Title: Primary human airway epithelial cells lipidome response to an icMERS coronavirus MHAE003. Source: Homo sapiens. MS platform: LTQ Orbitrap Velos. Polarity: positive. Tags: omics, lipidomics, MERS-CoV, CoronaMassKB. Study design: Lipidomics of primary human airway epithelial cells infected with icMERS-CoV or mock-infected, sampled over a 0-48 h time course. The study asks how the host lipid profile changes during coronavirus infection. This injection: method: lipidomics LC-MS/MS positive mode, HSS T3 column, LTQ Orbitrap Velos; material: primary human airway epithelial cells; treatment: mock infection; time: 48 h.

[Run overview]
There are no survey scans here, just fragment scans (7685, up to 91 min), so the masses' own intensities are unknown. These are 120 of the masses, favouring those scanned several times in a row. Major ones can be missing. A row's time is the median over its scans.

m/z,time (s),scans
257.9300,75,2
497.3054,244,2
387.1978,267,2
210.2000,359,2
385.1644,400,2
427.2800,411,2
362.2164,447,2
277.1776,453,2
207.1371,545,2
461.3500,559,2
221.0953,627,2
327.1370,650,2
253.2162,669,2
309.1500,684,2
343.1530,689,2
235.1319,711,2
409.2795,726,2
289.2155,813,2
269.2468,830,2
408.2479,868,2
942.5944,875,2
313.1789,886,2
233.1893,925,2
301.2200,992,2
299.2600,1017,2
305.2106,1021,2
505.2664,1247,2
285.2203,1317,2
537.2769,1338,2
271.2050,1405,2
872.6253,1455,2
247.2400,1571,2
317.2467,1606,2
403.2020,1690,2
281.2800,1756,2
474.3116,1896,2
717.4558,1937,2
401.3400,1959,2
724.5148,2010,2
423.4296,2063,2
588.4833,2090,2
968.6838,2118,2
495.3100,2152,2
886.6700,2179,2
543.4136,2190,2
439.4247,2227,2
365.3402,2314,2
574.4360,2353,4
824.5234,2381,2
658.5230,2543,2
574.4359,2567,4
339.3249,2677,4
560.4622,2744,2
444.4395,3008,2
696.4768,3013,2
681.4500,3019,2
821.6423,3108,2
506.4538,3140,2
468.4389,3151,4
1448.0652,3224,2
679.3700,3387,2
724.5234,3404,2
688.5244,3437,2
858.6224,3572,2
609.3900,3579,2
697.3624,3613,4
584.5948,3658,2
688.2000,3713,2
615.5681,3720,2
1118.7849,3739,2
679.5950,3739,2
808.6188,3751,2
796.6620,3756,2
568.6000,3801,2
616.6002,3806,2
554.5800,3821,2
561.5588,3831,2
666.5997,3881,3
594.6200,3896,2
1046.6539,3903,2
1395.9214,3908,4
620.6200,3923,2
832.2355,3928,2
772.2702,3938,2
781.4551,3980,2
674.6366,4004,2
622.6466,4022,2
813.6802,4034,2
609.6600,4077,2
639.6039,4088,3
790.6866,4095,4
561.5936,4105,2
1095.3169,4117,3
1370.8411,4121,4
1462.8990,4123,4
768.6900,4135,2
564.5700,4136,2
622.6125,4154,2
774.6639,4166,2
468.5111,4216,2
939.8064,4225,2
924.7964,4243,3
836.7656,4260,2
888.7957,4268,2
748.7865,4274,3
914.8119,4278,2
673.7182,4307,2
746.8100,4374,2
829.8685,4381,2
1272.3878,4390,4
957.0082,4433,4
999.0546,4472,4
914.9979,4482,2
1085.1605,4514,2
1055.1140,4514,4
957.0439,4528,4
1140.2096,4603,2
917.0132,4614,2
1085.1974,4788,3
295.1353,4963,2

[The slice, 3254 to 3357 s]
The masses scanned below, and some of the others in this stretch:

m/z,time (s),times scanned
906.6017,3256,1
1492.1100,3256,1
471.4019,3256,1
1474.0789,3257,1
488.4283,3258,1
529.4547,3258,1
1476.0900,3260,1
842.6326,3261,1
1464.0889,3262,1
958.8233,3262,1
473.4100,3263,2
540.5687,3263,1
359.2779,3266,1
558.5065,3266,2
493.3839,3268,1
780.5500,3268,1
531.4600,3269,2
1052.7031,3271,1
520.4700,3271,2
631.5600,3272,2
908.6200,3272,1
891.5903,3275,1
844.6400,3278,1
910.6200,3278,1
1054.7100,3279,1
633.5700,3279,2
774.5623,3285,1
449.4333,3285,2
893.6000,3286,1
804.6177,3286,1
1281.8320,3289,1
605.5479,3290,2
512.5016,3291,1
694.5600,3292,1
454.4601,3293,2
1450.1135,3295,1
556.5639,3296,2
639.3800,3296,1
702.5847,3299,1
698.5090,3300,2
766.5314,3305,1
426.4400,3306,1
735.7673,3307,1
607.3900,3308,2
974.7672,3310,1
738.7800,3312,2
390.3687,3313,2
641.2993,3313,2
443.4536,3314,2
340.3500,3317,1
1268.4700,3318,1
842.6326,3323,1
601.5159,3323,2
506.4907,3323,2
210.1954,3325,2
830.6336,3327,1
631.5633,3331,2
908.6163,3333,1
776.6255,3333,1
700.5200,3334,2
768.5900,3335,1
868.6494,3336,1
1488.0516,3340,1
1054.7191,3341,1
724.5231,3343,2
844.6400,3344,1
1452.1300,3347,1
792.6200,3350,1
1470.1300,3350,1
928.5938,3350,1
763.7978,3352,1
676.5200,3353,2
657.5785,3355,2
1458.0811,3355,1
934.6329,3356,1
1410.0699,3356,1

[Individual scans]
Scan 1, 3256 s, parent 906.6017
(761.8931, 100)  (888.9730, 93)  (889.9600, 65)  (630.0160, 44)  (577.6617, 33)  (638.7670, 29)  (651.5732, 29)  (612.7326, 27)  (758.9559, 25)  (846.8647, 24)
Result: Tentative composition C47H89NO13P+. This ion alone may not settle the call. Some main peaks are unassigned, so the spectrum may be mixed.

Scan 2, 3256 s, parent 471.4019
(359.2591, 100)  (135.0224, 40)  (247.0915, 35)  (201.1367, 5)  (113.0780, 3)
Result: Tentative composition C28H55O5+. This ion alone may not settle the call. Some main peaks are unassigned, so the spectrum may be mixed.

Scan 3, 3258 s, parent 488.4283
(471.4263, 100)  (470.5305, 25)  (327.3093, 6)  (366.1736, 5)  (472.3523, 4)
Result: Tentative composition C28H58NO5+. This ion alone may not settle the call. Estimated probability 0.90.

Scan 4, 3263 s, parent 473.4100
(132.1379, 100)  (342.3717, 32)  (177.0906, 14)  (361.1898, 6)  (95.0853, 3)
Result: Small ions: 132.1379 C7H18NO+. Candidate ion formulas, none certain: C30H53N2O2+ 0.38.

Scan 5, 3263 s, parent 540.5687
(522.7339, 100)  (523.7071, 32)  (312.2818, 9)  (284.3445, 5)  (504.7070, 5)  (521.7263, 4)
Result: Tentative composition C35H74NO2+.

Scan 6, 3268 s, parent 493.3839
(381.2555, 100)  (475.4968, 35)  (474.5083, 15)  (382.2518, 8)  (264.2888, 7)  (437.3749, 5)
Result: Tentative composition C28H54NaO5+. A better scan would help confirm this.

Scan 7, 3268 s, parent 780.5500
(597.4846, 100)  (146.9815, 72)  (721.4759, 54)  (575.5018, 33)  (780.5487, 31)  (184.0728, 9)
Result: Ion C42H80NNaO8P+, likely [M+Na]+ of C42H80NO8P; structure open. Estimated probability 0.83. Class: Glycerophospholipids.
Assigned peaks: 146.9815 = C2H5NaO4P+; 721.4759 = C39H71NaO8P+ (C3H9N lost); 780.5487 = C42H80NNaO8P+ precursor

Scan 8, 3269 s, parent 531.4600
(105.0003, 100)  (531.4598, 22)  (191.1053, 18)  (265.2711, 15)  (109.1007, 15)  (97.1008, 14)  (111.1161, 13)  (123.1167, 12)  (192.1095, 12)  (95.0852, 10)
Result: Small ions: 123.1167 C9H15+, 111.1161 C8H15+, 109.1007 C8H13+, 97.1008 C7H13+, 95.0852 C7H11+.

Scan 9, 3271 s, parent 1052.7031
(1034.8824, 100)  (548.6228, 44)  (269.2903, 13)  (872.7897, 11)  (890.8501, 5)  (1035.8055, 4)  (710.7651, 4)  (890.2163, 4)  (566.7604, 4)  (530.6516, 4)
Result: Tentative composition C54H102NO18+. Some main peaks are unassigned, so the spectrum may be mixed.

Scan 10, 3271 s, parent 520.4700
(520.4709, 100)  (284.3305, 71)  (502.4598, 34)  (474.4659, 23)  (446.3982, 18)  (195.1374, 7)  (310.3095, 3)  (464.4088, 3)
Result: Ion C33H62NO3+, likely [M+H]+ of C33H61NO3; structure open. Estimated probability 0.86.
Assigned peaks: 195.1374 = C12H19O2+; 284.3305 = C19H42N+; 310.3095 = C20H40NO+; 446.3982 = C29H52NO2+ (C4H10O lost); 464.4088 = C29H54NO3+ (C4H8 lost); 474.4659 = C32H60NO+ (CH2O2 lost); 502.4598 = C33H60NO2+ (H2O lost); 520.4709 = C33H62NO3+ precursor

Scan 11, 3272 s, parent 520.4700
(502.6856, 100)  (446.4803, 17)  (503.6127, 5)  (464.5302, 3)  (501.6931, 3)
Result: Composition C33H62NO3+; not identified further. A better scan would help confirm this. Some main peaks are unassigned, so the spectrum may be mixed.

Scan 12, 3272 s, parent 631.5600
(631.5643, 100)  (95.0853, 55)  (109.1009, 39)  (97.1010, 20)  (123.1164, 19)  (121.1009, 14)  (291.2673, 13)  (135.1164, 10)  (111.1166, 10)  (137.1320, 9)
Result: Tentative composition C41H75O4+.
Assigned peaks: 95.0853 = C7H11+; 97.1010 = C7H13+; 109.1009 = C8H13+; 111.1166 = C8H15+; 121.1009 = C9H13+; 123.1164 = C9H15+; 135.1164 = C10H15+; 137.1320 = C10H17+; 291.2673 = C20H35O+; 631.5643 = C41H75O4+ precursor

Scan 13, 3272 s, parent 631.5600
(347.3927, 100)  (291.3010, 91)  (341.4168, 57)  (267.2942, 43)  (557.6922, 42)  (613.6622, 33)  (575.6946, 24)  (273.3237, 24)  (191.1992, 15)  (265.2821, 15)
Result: Composition C41H75O4+; not identified further. A better scan would help confirm this. Some main peaks are unassigned, so the spectrum may be mixed.

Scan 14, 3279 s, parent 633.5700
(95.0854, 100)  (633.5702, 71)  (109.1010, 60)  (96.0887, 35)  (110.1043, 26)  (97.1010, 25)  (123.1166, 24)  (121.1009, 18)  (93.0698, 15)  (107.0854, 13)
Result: Small ions: 123.1166 C9H15+, 121.1009 C9H13+, 109.1010 C8H13+, 107.0854 C8H11+, 97.1010 C7H13+, 95.0854 C7H11+, 93.0698 C7H9+.

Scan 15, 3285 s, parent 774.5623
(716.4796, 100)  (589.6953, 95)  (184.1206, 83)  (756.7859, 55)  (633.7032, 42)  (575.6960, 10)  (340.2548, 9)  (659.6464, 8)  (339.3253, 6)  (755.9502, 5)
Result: Likely the lipid PS 36:0 (C42H82NO10P, [M+H-H2O]+). Some main peaks are unassigned, so the spectrum may be mixed.

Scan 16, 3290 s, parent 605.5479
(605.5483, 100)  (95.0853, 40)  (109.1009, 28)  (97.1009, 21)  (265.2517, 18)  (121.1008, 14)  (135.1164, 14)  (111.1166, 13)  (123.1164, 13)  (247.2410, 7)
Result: Composition C39H73O4+; not identified further. Estimated probability 1.00. Class: Glycerolipids.
Assigned peaks: 95.0853 = C7H11+; 97.1009 = C7H13+; 109.1009 = C8H13+; 111.1166 = C8H15+; 121.1008 = C9H13+; 123.1164 = C9H15+; 135.1164 = C10H15+; 247.2410 = C18H31+; 265.2517 = C18H33O+; 605.5483 = C39H73O4+ precursor

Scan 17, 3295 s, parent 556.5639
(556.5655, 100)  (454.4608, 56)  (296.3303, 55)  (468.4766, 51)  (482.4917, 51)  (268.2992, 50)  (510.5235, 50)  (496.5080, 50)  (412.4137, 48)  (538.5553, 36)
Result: Ion C35H74NO3+, likely [M+H]+ of C35H73NO3; structure open. Estimated probability 0.83.
Assigned peaks: 268.2992 = C18H38N+; 296.3303 = C20H42N+; 412.4137 = C26H54NO2+; 454.4608 = C29H60NO2+; 468.4766 = C30H62NO2+ (C5H12O lost); 482.4917 = C31H64NO2+ (C4H10O lost); 496.5080 = C32H66NO2+ (C3H8O lost); 510.5235 = C33H68NO2+ (C2H6O lost); 538.5553 = C35H72NO2+ (H2O lost); 556.5655 = C35H74NO3+ precursor

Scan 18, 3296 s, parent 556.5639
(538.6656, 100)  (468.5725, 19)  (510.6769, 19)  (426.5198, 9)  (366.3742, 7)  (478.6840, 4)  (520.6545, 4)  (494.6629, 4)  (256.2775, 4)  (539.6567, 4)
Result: Tentative composition C35H74NO3+. A better scan would help confirm this. Some main peaks are unassigned, so the spectrum may be mixed.

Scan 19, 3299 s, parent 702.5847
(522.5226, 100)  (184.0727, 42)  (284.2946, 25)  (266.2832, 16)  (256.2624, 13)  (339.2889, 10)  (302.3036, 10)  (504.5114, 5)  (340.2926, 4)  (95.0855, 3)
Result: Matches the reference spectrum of HexCer 34:0;O2: C40H79NO8, ion [M+H]+. Sum composition; the individual chains are not resolved. (hexosylceramide).
Assigned peaks: 95.0855 = C7H11+; 256.2624 = C16H34NO+; 266.2832 = C18H36N+; 284.2946 = C18H38NO+; 302.3036 = C18H40NO2+; 504.5114 = C34H66NO+; 522.5226 = C34H68NO2+

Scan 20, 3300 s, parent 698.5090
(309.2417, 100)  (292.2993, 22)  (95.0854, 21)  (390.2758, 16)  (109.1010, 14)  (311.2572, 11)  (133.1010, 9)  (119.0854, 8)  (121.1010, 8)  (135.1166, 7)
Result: Composition C39H73NO7P+; not identified further. Estimated probability 1.00. Class: Glycerophospholipids.
Assigned peaks: 95.0854 = C7H11+; 109.1010 = C8H13+; 119.0854 = C9H11+; 121.1010 = C9H13+; 133.1010 = C10H13+; 135.1166 = C10H15+; 292.2993 = C20H38N+; 309.2417 = C19H33O3+; 311.2572 = C19H35O3+; 390.2758 = C20H41NO4P+

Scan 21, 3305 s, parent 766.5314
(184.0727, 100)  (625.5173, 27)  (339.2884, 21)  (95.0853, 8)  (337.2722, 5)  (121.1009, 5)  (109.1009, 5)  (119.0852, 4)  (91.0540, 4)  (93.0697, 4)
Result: Composition C43H77NO8P+; not identified further. Estimated probability 1.00. Class: Glycerophospholipids.
Assigned peaks: 91.0540 = C7H7+; 95.0853 = C7H11+; 109.1009 = C8H13+; 119.0852 = C9H11+; 121.1009 = C9H13+; 184.0727 = C5H15NO4P+; 337.2722 = C21H37O3+; 339.2884 = C21H39O3+; 625.5173 = C41H69O4+

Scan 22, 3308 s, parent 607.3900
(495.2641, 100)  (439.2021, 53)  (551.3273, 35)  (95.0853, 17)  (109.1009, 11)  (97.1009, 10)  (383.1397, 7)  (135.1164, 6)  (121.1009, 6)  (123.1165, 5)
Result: Ion C38H56O4P+, likely [M+H]+ of C38H55O4P; structure open. Estimated probability 0.81.
Assigned peaks: 95.0853 = C7H11+; 97.1009 = C7H13+; 109.1009 = C8H13+; 121.1009 = C9H13+; 123.1165 = C9H15+; 135.1164 = C10H15+; 383.1397 = C22H24O4P+; 439.2021 = C26H32O4P+; 495.2641 = C30H40O4P+; 551.3273 = C34H48O4P+ (C4H8 lost)
Chance of each structure for C38H55O4P [M+H]+: 0.15 CC(C)(C)c1ccc(OP(=O)(Oc2ccc(C(C)(C)C)cc2C(C)(C)C)Oc2ccc(C(C)(C)C)cc2C(C)(C)C)cc1 (in silico); 0.06 (2-tert-butylphenyl) bis(2,4-ditert-butylphenyl) phosphate, CC(C)(C)c1ccc(OP(=O)(Oc2ccccc2C(C)(C)C)Oc2ccc(C(C)(C)C)cc2C(C)(C)C)c(C(C)(C)C)c1; 0.79 other

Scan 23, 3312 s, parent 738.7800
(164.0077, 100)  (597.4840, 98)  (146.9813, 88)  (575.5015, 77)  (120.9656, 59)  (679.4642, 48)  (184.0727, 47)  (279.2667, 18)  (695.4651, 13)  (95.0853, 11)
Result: Small ions: 95.0853 C7H11+.

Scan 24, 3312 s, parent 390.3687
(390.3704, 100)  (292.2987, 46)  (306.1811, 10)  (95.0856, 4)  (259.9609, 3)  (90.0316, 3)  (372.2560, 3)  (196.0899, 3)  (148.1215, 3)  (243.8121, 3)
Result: Small ions: 95.0856 C7H11+. Candidate ion formulas, none certain: C26H48NO+ 0.14.

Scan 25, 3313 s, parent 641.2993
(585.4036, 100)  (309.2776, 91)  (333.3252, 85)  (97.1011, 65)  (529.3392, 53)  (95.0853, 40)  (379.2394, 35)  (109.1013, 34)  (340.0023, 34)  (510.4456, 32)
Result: Small ions: 109.1013 C8H13+, 97.1011 C7H13+, 95.0853 C7H11+.

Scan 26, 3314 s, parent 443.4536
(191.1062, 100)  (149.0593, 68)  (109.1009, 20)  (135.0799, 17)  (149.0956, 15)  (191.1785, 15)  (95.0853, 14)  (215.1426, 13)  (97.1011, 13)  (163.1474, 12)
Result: Small ions: 163.1474 C12H19+, 109.1009 C8H13+, 97.1011 C7H13+, 95.0853 C7H11+. Candidate ion formulas, none certain: C27H59N2O2+ 0.10.

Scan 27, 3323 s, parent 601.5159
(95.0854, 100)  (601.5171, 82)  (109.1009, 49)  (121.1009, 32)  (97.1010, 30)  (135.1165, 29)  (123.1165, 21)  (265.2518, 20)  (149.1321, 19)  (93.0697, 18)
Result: Ion C39H69O4+, likely [M+H-H2O]+ of C39H70O5; structure open. Estimated probability 0.83.
Assigned peaks: 93.0697 = C7H9+; 95.0854 = C7H11+; 97.1010 = C7H13+; 109.1009 = C8H13+; 121.1009 = C9H13+; 123.1165 = C9H15+; 135.1165 = C10H15+; 149.1321 = C11H17+; 265.2518 = C18H33O+; 601.5171 = C39H69O4+ precursor

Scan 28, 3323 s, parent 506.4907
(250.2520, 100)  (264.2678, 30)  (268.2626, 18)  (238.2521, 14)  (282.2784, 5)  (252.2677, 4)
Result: Cer 33:1;O2, C33H65NO3, [M+H-H2O]+; ceramide by its class-specific fragments. Sum composition; the individual chains are not resolved.
Assigned peaks: 238.2521 = C16H32N+; 250.2520 = C17H32N+; 252.2677 = C17H34N+; 264.2678 = C18H34N+; 268.2626 = C17H34NO+; 282.2784 = C18H36NO+

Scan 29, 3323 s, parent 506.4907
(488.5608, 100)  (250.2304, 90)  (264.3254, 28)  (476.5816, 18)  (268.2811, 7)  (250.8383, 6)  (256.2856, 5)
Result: Composition C33H64NO2+; not identified further. A better scan would help confirm this. Some main peaks are unassigned, so the spectrum may be mixed.

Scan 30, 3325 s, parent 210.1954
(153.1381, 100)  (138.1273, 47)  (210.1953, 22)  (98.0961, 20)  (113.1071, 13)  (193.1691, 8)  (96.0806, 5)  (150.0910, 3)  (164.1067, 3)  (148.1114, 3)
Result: Ion C12H24N3+, likely [M+H]+ of C12H23N3; structure open. Estimated probability 0.85.
Assigned peaks: 96.0806 = C6H10N+; 98.0961 = C6H12N+; 113.1071 = C6H13N2+ (C6H11N lost); 138.1273 = C9H16N+ (C3H8N2 lost); 153.1381 = C9H17N2+ (C3H7N lost); 193.1691 = C12H21N2+ (NH3 lost); 210.1953 = C12H24N3+ precursor

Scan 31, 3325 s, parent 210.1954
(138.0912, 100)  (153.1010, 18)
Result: Composition C12H24N3+; not identified further. A better scan would help confirm this. Some main peaks are unassigned, so the spectrum may be mixed.

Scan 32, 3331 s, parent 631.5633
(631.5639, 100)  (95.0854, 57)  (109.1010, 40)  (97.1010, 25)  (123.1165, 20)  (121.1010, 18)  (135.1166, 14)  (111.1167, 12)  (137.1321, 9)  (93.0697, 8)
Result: Tentative composition C41H75O4+.
Assigned peaks: 93.0697 = C7H9+; 95.0854 = C7H11+; 97.1010 = C7H13+; 109.1010 = C8H13+; 111.1167 = C8H15+; 121.1010 = C9H13+; 123.1165 = C9H15+; 135.1166 = C10H15+; 137.1321 = C10H17+; 631.5639 = C41H75O4+ precursor

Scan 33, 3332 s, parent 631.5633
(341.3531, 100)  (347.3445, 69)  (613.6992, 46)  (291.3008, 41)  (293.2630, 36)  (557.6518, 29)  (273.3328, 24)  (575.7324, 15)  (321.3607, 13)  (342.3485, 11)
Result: Tentative composition C41H75O4+. A better scan would help confirm this. Some main peaks are unassigned, so the spectrum may be mixed.

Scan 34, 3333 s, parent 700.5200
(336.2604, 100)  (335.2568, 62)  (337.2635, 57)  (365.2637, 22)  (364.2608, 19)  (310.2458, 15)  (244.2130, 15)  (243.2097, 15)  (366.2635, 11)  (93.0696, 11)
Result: Small ions: 93.0696 C7H9+.

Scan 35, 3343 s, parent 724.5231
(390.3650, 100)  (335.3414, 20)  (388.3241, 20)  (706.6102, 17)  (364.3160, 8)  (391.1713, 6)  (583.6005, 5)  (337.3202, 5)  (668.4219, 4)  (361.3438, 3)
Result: Composition C41H75NO7P+; not identified further. A better scan would help confirm this.

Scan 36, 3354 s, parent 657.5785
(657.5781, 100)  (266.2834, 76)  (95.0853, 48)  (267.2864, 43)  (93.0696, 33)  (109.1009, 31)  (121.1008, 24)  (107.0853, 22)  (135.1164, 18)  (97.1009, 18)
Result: Small ions: 135.1164 C10H15+, 121.1008 C9H13+, 109.1009 C8H13+, 107.0853 C8H11+, 97.1009 C7H13+, 95.0853 C7H11+, 93.0696 C7H9+.

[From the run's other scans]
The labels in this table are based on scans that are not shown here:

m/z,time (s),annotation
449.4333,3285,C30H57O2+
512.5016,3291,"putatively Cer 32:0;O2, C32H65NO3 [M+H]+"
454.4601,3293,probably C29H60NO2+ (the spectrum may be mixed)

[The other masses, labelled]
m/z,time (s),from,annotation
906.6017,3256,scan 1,tentatively C47H89NO13P+ (the spectrum may be mixed)
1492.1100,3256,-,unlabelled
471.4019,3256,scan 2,tentatively C28H55O5+ (the spectrum may be mixed)
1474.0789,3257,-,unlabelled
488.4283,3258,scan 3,tentatively C28H58NO5+
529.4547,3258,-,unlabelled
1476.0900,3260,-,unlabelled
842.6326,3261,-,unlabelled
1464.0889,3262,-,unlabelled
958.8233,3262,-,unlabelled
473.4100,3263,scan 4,unlabelled
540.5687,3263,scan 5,tentatively C35H74NO2+
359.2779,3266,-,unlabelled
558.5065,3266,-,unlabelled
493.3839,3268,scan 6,tentatively C28H54NaO5+
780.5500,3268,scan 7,probably C42H80NO8P [M+Na]+
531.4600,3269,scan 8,unlabelled
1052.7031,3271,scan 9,tentatively C54H102NO18+ (the spectrum may be mixed)
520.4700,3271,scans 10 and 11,probably C33H61NO3 [M+H]+
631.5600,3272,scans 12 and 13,tentatively C41H75O4+
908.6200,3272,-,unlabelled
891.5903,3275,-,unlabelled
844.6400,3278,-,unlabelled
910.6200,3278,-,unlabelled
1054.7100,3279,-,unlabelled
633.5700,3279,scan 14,unlabelled
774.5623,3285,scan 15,"likely PS 36:0, C42H82NO10P [M+H-H2O]+ (the spectrum may be mixed)"
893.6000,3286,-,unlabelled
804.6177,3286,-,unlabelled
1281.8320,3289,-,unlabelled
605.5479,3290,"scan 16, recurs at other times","C39H73O4+ (perhaps background, or a peak's tail)"
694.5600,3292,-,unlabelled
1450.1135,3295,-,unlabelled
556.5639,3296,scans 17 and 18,probably C35H73NO3 [M+H]+
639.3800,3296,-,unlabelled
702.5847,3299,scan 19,"putatively HexCer 34:0;O2, C40H79NO8 [M+H]+"
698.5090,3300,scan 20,C39H73NO7P+
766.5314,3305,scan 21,C43H77NO8P+
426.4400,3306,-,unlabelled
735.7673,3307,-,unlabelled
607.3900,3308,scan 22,probably C38H55O4P [M+H]+
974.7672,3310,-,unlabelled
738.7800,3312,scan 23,unlabelled
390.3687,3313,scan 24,unlabelled
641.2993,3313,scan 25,unlabelled
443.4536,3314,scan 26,unlabelled
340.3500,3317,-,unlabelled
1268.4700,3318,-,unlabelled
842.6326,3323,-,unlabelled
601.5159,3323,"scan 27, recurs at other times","probably C39H70O5 [M+H-H2O]+ (perhaps background, or a peak's tail)"
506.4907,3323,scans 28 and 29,"Cer 33:1;O2, C33H65NO3 [M+H-H2O]+"
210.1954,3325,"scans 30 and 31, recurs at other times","probably C12H23N3 [M+H]+ (perhaps background, or a peak's tail)"
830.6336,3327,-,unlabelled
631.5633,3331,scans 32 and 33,tentatively C41H75O4+
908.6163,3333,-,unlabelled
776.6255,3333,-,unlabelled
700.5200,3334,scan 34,unlabelled
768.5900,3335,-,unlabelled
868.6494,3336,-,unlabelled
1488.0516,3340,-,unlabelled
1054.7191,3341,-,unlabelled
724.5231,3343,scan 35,probably C41H75NO7P+
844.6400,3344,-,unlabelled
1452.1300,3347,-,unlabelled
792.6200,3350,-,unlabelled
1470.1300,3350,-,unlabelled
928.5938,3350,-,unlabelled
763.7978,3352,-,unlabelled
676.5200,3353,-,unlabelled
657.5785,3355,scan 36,unlabelled
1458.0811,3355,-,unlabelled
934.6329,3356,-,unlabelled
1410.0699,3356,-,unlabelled